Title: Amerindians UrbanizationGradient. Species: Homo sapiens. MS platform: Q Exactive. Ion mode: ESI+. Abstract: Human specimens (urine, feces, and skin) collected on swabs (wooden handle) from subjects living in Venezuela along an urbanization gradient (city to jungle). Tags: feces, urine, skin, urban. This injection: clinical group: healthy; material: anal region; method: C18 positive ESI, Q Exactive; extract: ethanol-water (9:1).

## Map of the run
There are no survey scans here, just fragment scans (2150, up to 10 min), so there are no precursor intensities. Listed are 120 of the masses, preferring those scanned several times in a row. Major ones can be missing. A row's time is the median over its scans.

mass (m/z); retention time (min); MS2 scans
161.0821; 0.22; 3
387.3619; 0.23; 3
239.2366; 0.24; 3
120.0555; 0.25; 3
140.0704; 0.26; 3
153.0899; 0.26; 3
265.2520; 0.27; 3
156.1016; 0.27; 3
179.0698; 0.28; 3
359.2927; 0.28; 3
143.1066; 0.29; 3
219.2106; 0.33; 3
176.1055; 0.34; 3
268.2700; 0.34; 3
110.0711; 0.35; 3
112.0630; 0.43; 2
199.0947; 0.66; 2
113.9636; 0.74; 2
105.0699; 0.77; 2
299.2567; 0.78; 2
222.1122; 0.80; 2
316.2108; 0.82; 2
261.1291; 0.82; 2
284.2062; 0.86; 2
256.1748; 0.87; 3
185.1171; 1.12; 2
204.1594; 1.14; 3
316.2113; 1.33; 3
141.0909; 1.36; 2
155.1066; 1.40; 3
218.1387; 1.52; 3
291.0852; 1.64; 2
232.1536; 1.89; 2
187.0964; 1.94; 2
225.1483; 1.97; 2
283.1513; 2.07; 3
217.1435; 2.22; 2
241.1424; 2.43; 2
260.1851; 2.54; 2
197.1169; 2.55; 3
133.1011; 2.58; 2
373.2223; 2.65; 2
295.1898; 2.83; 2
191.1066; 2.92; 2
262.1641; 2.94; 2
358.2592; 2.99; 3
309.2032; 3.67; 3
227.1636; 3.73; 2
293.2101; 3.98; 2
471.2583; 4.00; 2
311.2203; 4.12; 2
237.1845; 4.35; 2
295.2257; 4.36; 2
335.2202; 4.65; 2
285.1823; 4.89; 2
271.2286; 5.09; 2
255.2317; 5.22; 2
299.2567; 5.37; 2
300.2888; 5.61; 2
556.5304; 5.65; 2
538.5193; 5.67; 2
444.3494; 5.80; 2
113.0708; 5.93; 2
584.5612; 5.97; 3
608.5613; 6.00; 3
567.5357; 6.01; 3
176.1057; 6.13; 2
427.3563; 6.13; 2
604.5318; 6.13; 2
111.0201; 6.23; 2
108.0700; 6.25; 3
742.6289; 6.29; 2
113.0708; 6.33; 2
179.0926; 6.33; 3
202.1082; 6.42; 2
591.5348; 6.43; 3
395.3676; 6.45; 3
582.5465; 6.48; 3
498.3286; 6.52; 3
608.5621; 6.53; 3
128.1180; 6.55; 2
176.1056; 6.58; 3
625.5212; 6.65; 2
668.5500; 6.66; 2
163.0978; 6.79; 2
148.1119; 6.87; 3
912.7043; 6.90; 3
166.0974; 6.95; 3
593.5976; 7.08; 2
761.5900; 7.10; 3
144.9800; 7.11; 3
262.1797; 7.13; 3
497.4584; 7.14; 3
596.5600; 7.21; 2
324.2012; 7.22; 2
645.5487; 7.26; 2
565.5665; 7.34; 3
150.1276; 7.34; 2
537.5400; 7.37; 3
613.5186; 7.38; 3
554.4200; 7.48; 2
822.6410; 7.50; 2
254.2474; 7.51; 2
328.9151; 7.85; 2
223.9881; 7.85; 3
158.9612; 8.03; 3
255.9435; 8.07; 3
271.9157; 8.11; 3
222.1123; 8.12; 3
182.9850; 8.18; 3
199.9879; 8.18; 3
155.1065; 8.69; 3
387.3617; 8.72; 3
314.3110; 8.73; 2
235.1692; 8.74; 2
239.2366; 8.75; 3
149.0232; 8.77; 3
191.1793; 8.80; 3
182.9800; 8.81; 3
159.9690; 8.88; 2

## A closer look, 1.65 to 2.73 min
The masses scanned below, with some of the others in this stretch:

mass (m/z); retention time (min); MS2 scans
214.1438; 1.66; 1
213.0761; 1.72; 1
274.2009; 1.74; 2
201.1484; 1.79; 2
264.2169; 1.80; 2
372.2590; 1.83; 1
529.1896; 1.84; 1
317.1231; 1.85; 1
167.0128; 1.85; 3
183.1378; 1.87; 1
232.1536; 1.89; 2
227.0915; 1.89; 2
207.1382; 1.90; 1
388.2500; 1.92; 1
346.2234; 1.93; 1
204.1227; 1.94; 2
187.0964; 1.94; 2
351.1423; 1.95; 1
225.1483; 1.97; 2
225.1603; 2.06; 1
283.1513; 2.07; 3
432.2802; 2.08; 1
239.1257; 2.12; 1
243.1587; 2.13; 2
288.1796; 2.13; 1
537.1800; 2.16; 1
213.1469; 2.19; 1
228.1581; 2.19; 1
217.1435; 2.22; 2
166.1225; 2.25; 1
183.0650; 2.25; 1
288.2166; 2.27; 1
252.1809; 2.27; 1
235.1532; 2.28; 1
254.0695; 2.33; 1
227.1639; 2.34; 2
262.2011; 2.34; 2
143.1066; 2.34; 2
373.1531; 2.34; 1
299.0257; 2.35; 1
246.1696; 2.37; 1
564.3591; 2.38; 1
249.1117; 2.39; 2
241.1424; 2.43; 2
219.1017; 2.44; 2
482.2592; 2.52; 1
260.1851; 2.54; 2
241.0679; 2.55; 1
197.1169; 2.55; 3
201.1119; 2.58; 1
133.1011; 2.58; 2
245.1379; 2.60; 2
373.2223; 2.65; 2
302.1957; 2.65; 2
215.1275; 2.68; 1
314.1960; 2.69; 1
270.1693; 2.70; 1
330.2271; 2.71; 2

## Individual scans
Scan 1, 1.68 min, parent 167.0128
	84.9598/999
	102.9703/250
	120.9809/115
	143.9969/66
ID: Likely inorganic or metal-containing ion.

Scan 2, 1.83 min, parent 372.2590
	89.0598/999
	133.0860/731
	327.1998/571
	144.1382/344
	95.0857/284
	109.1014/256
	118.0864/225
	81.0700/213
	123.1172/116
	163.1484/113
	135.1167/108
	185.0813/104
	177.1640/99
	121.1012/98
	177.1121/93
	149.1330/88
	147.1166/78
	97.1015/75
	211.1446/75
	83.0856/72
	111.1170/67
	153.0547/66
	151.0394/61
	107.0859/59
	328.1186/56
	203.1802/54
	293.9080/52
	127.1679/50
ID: Ion formula probably C16H38NO8+. This scan alone may not settle the call.
Peaks: m/z 327.1998 C14H31O8+ | m/z 203.1802 C15H23+ | m/z 185.0813 C9H13O4+ | m/z 177.1640 C13H21+ | m/z 177.1121 C8H17O4+ | m/z 163.1484 C12H19+ | m/z 153.0547 C8H9O3+ | m/z 151.0394 C8H7O3+ | m/z 149.1330 C11H17+ | m/z 147.1166 C11H15+ | m/z 135.1167 C10H15+ | m/z 123.1172 C9H15+ | m/z 111.1170 C8H15+ | m/z 109.1014 C8H13+ | m/z 107.0859 C8H11+ | m/z 97.1015 C7H13+ | m/z 95.0857 C7H11+ | m/z 89.0598 C4H9O2+ | m/z 83.0856 C6H11+ | m/z 81.0700 C6H9+

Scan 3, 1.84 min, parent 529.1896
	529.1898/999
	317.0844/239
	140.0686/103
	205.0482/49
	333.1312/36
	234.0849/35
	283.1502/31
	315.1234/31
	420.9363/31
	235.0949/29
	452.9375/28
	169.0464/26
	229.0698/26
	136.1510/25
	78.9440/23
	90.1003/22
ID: Ion formula probably C22H34NaO13+.
Peaks: m/z 529.1898 C22H34NaO13+ precursor | m/z 333.1312 C16H22NaO6+ | m/z 317.0844 C11H18NaO9+ | m/z 283.1502 C13H24NaO5+ | m/z 235.0949 C11H16NaO4+ | m/z 234.0849 C11H15NaO4+• | m/z 205.0482 C9H10NaO4+ | m/z 169.0464 C6H10NaO4+

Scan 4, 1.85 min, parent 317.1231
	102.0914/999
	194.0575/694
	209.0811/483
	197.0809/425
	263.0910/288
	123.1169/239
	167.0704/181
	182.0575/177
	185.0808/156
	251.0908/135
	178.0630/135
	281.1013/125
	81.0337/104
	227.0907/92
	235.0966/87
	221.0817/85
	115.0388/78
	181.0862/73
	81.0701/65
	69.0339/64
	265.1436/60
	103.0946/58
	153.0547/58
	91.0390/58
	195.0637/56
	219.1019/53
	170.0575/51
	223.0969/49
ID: Likely formula C14H20O8 ([M+H]+, ion C14H21O8+).
Peaks: m/z 281.1013 C14H17O6+ | m/z 263.0910 C14H15O5+ | m/z 251.0908 C13H15O5+ | m/z 235.0966 C13H15O4+ | m/z 227.0907 C11H15O5+ | m/z 223.0969 C12H15O4+ | m/z 221.0817 C12H13O4+ | m/z 219.1019 C13H15O3+ | m/z 209.0811 C11H13O4+ | m/z 197.0809 C10H13O4+ | m/z 194.0575 C10H10O4+• | m/z 185.0808 C9H13O4+ | m/z 182.0575 C9H10O4+• | m/z 181.0862 C10H13O3+ | m/z 178.0630 C10H10O3+• | m/z 167.0704 C9H11O3+ | m/z 153.0547 C8H9O3+ | m/z 123.1169 C9H15+ | m/z 115.0388 C5H7O3+ | m/z 91.0390 C3H7O3+ | m/z 81.0701 C6H9+ | m/z 81.0337 C5H5O+ | m/z 69.0339 C4H5O+

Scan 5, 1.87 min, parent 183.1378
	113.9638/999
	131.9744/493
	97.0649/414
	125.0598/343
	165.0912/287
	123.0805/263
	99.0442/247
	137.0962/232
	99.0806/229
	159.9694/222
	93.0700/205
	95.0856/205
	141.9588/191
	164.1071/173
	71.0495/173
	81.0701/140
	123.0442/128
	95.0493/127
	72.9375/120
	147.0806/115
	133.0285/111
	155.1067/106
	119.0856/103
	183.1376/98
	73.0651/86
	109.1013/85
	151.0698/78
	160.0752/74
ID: Likely formula C11H18O2 ([M+H]+, ion C11H19O2+).

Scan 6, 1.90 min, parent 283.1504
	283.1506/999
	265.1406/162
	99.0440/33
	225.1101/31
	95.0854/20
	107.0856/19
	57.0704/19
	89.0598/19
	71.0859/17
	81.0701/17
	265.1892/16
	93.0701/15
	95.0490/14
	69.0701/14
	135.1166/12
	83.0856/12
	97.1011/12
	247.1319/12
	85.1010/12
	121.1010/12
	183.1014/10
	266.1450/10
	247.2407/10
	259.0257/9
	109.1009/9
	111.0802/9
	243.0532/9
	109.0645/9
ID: Ion formula probably C13H24NaO5+. This scan alone may not settle the call.
Peaks: m/z 283.1506 C13H24NaO5+ precursor | m/z 265.1406 C13H22NaO4+ | m/z 225.1101 C10H18NaO4+ | m/z 183.1014 C10H15O3+ | m/z 135.1166 C10H15+ | m/z 111.0802 C7H11O+ | m/z 109.1009 C8H13+ | m/z 109.0645 C7H9O+ | m/z 107.0856 C8H11+ | m/z 99.0440 C5H7O2+ | m/z 97.1011 C7H13+ | m/z 95.0854 C7H11+ | m/z 95.0490 C6H7O+ | m/z 93.0701 C7H9+ | m/z 89.0598 C4H9O2+ | m/z 85.1010 C6H13+ | m/z 83.0856 C6H11+ | m/z 81.0701 C6H9+ | m/z 71.0859 C5H11+ | m/z 69.0701 C5H9+ | m/z 57.0704 C4H9+

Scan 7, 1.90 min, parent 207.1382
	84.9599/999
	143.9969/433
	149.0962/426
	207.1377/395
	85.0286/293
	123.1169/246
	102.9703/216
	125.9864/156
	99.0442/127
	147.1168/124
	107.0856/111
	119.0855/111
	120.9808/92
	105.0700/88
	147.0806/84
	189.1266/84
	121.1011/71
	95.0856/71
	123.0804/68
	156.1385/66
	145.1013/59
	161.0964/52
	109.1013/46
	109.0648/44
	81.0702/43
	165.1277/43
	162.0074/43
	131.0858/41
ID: The ion is C13H19O2+.

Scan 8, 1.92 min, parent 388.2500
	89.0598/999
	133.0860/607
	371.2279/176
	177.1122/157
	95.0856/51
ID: [M+NH4]+ of C16H34O9, probably Octaethylene glycol, OCCOCCOCCOCCOCCOCCOCCOCCO. Class: Organooxygen compounds.
Possible structures for C16H34O9 [M+NH4]+ (probability): Octaethylene glycol, OCCOCCOCCOCCOCCOCCOCCOCCO (0.74) | other (0.26)
Peaks: m/z 371.2279 C16H35O9+ | m/z 177.1122 C8H17O4+ | m/z 95.0856 C7H11+ | m/z 89.0598 C4H9O2+

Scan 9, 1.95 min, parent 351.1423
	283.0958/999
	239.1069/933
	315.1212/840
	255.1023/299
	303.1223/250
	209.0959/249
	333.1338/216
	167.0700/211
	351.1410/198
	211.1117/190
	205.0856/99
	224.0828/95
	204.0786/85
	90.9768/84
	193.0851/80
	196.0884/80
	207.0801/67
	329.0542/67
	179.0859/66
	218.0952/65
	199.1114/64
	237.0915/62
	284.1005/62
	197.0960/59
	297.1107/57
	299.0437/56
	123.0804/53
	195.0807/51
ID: Formula only (level 4): C18H22O7, [M+H]+.
Peaks: m/z 351.1410 C18H23O7+ precursor | m/z 333.1338 C18H21O6+ | m/z 315.1212 C18H19O5+ | m/z 303.1223 C17H19O5+ | m/z 297.1107 C18H17O4+ | m/z 283.0958 C17H15O4+ | m/z 255.1023 C16H15O3+ | m/z 239.1069 C16H15O2+ | m/z 237.0915 C16H13O2+ | m/z 211.1117 C15H15O+ | m/z 209.0959 C15H13O+ | m/z 207.0801 C15H11O+ | m/z 205.0856 C12H13O3+ | m/z 199.1114 C14H15O+ | m/z 197.0960 C14H13O+ | m/z 193.0851 C11H13O3+ | m/z 179.0859 C14H11+ | m/z 167.0700 C9H11O3+ | m/z 123.0804 C8H11O+

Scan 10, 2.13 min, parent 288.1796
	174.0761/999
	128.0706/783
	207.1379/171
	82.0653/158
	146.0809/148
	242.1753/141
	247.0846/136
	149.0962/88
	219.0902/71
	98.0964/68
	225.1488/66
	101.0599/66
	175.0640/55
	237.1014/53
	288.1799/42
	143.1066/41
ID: Likely formula C14H25NO5 ([M+H]+, ion C14H26NO5+). Class: Carboxylic acids and derivatives.
Peaks: m/z 288.1799 C14H26NO5+ precursor | m/z 242.1753 C13H24NO3+ | m/z 225.1488 C13H21O3+ | m/z 207.1379 C13H19O2+ | m/z 174.0761 C7H12NO4+ | m/z 149.0962 C10H13O+ | m/z 146.0809 C6H12NO3+ | m/z 143.1066 C8H15O2+ | m/z 128.0706 C6H10NO2+ | m/z 101.0599 C5H9O2+ | m/z 98.0964 C6H12N+ | m/z 82.0653 C5H8N+

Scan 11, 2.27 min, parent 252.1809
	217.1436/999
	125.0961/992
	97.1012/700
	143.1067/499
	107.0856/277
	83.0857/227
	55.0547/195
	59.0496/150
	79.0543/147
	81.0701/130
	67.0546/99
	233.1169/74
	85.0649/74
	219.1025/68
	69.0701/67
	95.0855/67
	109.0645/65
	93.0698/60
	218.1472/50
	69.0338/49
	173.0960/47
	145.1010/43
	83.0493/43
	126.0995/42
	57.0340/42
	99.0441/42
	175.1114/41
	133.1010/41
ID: Likely formula C11H22O5 ([M+NH4]+, ion C11H26NO5+).
Peaks: m/z 217.1436 C11H21O4+ | m/z 143.1067 C8H15O2+ | m/z 125.0961 C8H13O+ | m/z 109.0645 C7H9O+ | m/z 107.0856 C8H11+ | m/z 99.0441 C5H7O2+ | m/z 97.1012 C7H13+ | m/z 95.0855 C7H11+ | m/z 93.0698 C7H9+ | m/z 85.0649 C5H9O+ | m/z 83.0857 C6H11+ | m/z 83.0493 C5H7O+ | m/z 81.0701 C6H9+ | m/z 79.0543 C6H7+ | m/z 69.0701 C5H9+ | m/z 69.0338 C4H5O+ | m/z 67.0546 C5H7+ | m/z 59.0496 C3H7O+ | m/z 57.0340 C3H5O+ | m/z 55.0547 C4H7+

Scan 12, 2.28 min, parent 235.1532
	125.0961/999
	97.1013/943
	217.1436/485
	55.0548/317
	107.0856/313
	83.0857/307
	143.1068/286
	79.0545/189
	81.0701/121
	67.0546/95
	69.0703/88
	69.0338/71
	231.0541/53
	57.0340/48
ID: Comes out with scan 11, and together they fit one molecule, C11H22O5, as [M+NH4]+ there and [M+H]+ here. Tentatively the lipid MG 8:0;O (C11H22O5, [M+H]+).
Peaks: m/z 217.1436 C11H21O4+ | m/z 143.1068 C8H15O2+ | m/z 125.0961 C8H13O+ | m/z 107.0856 C8H11+ | m/z 97.1013 C7H13+ | m/z 83.0857 C6H11+ | m/z 81.0701 C6H9+ | m/z 79.0545 C6H7+ | m/z 69.0703 C5H9+ | m/z 69.0338 C4H5O+ | m/z 67.0546 C5H7+ | m/z 57.0340 C3H5O+ | m/z 55.0548 C4H7+

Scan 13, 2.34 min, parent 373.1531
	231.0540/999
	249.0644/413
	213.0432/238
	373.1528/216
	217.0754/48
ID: Likely metal adduct ion.

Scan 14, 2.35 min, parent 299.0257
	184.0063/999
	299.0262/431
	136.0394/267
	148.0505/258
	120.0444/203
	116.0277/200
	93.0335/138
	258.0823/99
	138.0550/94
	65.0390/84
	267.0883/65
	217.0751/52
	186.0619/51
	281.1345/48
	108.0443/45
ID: Likely formula C10H10N4O3S2 ([M+H]+, ion C10H11N4O3S2+). Class: Benzene and substituted derivatives.
Possible structures for C10H10N4O3S2 [M+H]+ (probability): Cc1nnc(NS(=O)(=O)c2ccc(NC=O)cc2)s1 (in silico) (0.22) | other (0.78)
Peaks: m/z 299.0262 C10H11N4O3S2+ precursor | m/z 184.0063 C7H6NO3S+ | m/z 148.0505 C7H6N3O+ | m/z 138.0550 C7H8NO2+ | m/z 136.0394 C7H6NO2+ | m/z 120.0444 C7H6NO+ | m/z 116.0277 C3H6N3S+ | m/z 108.0443 C6H6NO+ | m/z 93.0335 C6H5O+ | m/z 65.0390 C5H5+

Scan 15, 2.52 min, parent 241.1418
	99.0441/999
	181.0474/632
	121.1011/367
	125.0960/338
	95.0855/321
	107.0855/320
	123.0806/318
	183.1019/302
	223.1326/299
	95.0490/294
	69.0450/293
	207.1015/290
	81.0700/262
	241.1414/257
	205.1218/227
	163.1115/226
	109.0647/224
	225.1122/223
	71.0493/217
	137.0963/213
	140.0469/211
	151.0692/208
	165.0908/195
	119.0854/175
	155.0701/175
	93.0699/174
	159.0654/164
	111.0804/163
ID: Likely formula C13H20O4 ([M+H]+, ion C13H21O4+).
Peaks: m/z 241.1414 C13H21O4+ precursor | m/z 225.1122 C12H17O4+ | m/z 223.1326 C13H19O3+ | m/z 207.1015 C12H15O3+ | m/z 205.1218 C13H17O2+ | m/z 183.1019 C10H15O3+ | m/z 165.0908 C10H13O2+ | m/z 163.1115 C11H15O+ | m/z 159.0654 C7H11O4+ | m/z 155.0701 C8H11O3+ | m/z 140.0469 C7H8O3+• | m/z 137.0963 C9H13O+ | m/z 125.0960 C8H13O+ | m/z 123.0806 C8H11O+ | m/z 119.0854 C9H11+ | m/z 111.0804 C7H11O+ | m/z 109.0647 C7H9O+ | m/z 107.0855 C8H11+ | m/z 99.0441 C5H7O2+ | m/z 95.0855 C7H11+ | m/z 95.0490 C6H7O+ | m/z 93.0699 C7H9+ | m/z 81.0700 C6H9+ | m/z 71.0493 C4H7O+

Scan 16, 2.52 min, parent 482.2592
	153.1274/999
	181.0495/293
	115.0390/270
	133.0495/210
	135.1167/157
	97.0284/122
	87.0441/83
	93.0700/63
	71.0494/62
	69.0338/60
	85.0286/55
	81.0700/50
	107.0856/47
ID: Likely formula C21H36O11 ([M+NH4]+, ion C21H40NO11+).
Possible structures for C21H36O11 [M+NH4]+ (probability): C=CC1(C)CCC(C(C)(C)OC2OC(COC3OCC(O)(CO)C3O)C(O)C(O)C2O)O1 (0.13) | CC1(C)C2CCC(O)(COC3OC(COC4OCC(O)(CO)C4O)C(O)C(O)C3O)C1C2 (0.04) | CC1(C)OC2(C)CCC1CC2OC1OC(COC2OCC(O)(CO)C2O)C(O)C(O)C1O (0.04) | Linalool oxide D 3-[apiosyl-(1->6)-glucoside], C=CC1(C)CCC(OC2OC(COC3OCC(O)(CO)C3O)C(O)C(O)C2O)C(C)(C)O1 (0.04) | other (0.75)
Peaks: m/z 181.0495 C9H9O4+ | m/z 153.1274 C10H17O+ | m/z 135.1167 C10H15+ | m/z 133.0495 C5H9O4+ | m/z 115.0390 C5H7O3+ | m/z 107.0856 C8H11+ | m/z 97.0284 C5H5O2+ | m/z 93.0700 C7H9+ | m/z 87.0441 C4H7O2+ | m/z 85.0286 C4H5O2+ | m/z 81.0700 C6H9+ | m/z 71.0494 C4H7O+ | m/z 69.0338 C4H5O+

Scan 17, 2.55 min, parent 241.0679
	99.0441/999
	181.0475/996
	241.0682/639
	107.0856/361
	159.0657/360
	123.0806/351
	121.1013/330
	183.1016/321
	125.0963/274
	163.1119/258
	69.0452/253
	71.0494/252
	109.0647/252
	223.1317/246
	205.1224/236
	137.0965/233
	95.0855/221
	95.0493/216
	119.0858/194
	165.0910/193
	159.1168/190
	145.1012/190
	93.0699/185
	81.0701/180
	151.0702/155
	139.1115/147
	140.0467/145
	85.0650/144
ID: Ion formula probably C9H14NaO6+.
Possible structures for C9H14O6 [M+Na]+ (probability): 3-acetyloxy-2-(acetyloxymethyl)-2-methylpropanoic acid, CC(=O)OCC(C)(COC(C)=O)C(=O)O (0.14) | triacetin, CC(=O)OCC(COC(C)=O)OC(C)=O (0.05) | other (0.81)
Peaks: m/z 241.0682 C9H14NaO6+ precursor | m/z 181.0475 C7H10NaO4+ | m/z 159.0657 C7H11O4+ | m/z 140.0467 C7H8O3+• | m/z 123.0806 C8H11O+ | m/z 109.0647 C7H9O+ | m/z 99.0441 C5H7O2+ | m/z 95.0855 C7H11+ | m/z 95.0493 C6H7O+ | m/z 93.0699 C7H9+ | m/z 85.0650 C5H9O+ | m/z 81.0701 C6H9+ | m/z 71.0494 C4H7O+

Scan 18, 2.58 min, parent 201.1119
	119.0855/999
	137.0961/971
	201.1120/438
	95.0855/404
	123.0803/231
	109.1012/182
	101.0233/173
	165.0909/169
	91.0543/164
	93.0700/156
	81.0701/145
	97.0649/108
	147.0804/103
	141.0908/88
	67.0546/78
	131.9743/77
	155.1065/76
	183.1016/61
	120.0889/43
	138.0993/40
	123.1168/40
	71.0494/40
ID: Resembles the [M+H]+ spectrum of Dodecanedioic acid (O=C(O)CCCCCCCCCCC(=O)O, m/z 231.1591); the precursor differs by -C2H6. Formula C10H16O4, [M+H]+. The link is tentative.
Peaks: m/z 201.1120 C10H17O4+ precursor | m/z 183.1016 C10H15O3+ | m/z 165.0909 C10H13O2+ | m/z 155.1065 C9H15O2+ | m/z 147.0804 C10H11O+ | m/z 137.0961 C9H13O+ | m/z 123.1168 C9H15+ | m/z 119.0855 C9H11+ | m/z 109.1012 C8H13+ | m/z 97.0649 C6H9O+ | m/z 95.0855 C7H11+ | m/z 93.0700 C7H9+ | m/z 91.0543 C7H7+ | m/z 81.0701 C6H9+ | m/z 71.0494 C4H7O+ | m/z 67.0546 C5H7+

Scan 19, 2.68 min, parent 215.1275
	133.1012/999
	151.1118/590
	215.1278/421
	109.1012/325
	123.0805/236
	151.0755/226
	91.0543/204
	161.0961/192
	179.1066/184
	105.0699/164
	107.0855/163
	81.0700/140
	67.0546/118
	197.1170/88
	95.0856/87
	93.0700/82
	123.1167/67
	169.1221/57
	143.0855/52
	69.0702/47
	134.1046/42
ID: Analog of FA 12:2;O2; mass difference -14.0157, -CH2. So [M+H]+ of C11H18O4. Suggests one CH2 fewer (demethylated form or lower homolog). The link is tentative.
Peaks: m/z 215.1278 C11H19O4+ precursor | m/z 179.1066 C11H15O2+ | m/z 169.1221 C10H17O2+ | m/z 161.0961 C11H13O+ | m/z 151.1118 C10H15O+ | m/z 143.0855 C11H11+ | m/z 123.1167 C9H15+ | m/z 123.0805 C8H11O+ | m/z 109.1012 C8H13+ | m/z 107.0855 C8H11+ | m/z 105.0699 C8H9+ | m/z 95.0856 C7H11+ | m/z 93.0700 C7H9+ | m/z 91.0543 C7H7+ | m/z 81.0700 C6H9+ | m/z 69.0702 C5H9+ | m/z 67.0546 C5H7+

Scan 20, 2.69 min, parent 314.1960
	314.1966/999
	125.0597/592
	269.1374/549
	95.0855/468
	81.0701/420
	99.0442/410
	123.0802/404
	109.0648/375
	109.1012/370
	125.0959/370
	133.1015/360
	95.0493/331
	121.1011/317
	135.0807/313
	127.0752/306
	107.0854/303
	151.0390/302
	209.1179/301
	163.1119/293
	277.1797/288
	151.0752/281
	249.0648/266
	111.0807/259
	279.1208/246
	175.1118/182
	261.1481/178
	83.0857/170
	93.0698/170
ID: Likely formula C16H24O5 ([M+NH4]+, ion C16H28NO5+).
Peaks: m/z 314.1966 C16H28NO5+ precursor | m/z 269.1374 C14H21O5+ | m/z 261.1481 C16H21O3+ | m/z 209.1179 C12H17O3+ | m/z 163.1119 C11H15O+ | m/z 151.0752 C9H11O2+ | m/z 151.0390 C8H7O3+ | m/z 135.0807 C9H11O+ | m/z 127.0752 C7H11O2+ | m/z 125.0959 C8H13O+ | m/z 125.0597 C7H9O2+ | m/z 123.0802 C8H11O+ | m/z 111.0807 C7H11O+ | m/z 109.1012 C8H13+ | m/z 109.0648 C7H9O+ | m/z 107.0854 C8H11+ | m/z 99.0442 C5H7O2+ | m/z 95.0855 C7H11+ | m/z 95.0493 C6H7O+ | m/z 93.0698 C7H9+ | m/z 83.0857 C6H11+ | m/z 81.0701 C6H9+

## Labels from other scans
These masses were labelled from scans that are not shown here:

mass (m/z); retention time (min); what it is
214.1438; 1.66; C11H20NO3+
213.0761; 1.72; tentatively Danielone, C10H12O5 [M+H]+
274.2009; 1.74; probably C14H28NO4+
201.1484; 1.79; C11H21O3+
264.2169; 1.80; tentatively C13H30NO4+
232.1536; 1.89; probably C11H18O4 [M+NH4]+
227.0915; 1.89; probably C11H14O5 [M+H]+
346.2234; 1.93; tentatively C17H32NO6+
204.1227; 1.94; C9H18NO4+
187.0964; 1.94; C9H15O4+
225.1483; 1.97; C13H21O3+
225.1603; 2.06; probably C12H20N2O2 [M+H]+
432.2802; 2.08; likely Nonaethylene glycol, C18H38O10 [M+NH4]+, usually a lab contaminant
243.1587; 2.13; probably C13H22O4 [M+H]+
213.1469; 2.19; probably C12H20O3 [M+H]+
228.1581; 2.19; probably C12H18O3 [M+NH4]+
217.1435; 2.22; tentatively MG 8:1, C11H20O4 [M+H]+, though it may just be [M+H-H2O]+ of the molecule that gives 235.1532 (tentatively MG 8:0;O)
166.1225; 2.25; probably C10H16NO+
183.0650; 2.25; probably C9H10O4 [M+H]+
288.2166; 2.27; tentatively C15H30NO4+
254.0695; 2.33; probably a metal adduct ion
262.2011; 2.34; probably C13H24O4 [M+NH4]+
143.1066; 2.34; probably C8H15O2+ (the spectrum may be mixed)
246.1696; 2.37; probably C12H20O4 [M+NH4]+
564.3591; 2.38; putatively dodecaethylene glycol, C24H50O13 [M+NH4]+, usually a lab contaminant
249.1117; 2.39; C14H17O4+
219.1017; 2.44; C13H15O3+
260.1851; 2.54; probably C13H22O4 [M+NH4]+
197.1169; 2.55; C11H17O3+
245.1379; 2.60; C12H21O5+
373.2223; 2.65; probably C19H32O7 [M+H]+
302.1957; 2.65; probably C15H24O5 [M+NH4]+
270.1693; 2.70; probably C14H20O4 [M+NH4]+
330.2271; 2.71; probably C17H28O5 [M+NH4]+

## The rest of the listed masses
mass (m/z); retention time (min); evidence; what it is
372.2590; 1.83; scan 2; tentatively C16H38NO8+
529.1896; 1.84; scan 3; tentatively C22H34NaO13+
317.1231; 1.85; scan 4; probably C14H20O8 [M+H]+
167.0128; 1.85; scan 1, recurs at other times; probably an inorganic or metal-containing ion (perhaps background, or a peak's tail)
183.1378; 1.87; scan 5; probably C11H18O2 [M+H]+
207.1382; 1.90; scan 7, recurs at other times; probably C13H19O2+ (perhaps background, or a peak's tail)
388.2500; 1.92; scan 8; likely Octaethylene glycol, C16H34O9 [M+NH4]+, usually a lab contaminant
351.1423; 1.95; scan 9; probably C18H22O7 [M+H]+
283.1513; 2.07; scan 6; tentatively C13H24NaO5+
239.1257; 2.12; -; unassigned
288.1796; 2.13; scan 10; probably C14H25NO5 [M+H]+
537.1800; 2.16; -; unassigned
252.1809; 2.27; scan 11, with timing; probably [M+NH4]+ of the molecule that gives 235.1532 (tentatively MG 8:0;O)
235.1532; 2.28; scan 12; tentatively MG 8:0;O, C11H22O5 [M+H]+
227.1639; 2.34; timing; probably [M+H-H2O]+ of the molecule that gives 262.2011 (C13H24O4)
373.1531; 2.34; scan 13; probably a metal adduct ion
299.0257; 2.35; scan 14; probably C10H10N4O3S2 [M+H]+
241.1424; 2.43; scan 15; probably C13H20O4 [M+H]+
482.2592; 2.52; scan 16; probably C21H36O11 [M+NH4]+
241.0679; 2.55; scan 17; tentatively C9H14NaO6+
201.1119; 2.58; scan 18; probably C10H16O4 [M+H]+
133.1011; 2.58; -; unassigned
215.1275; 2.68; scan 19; probably C11H18O4 [M+H]+
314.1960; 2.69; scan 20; probably C16H24O5 [M+NH4]+

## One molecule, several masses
- At 2.28 min, 2 masses probably come from one molecule, tentatively MG 8:0;O (C11H22O5): 235.1532 [M+H]+ and 252.1809 [M+NH4]+.
- At 2.34 min, 2 masses probably come from one molecule, C13H24O4: 262.2011 [M+NH4]+ and 227.1639 [M+H-H2O]+.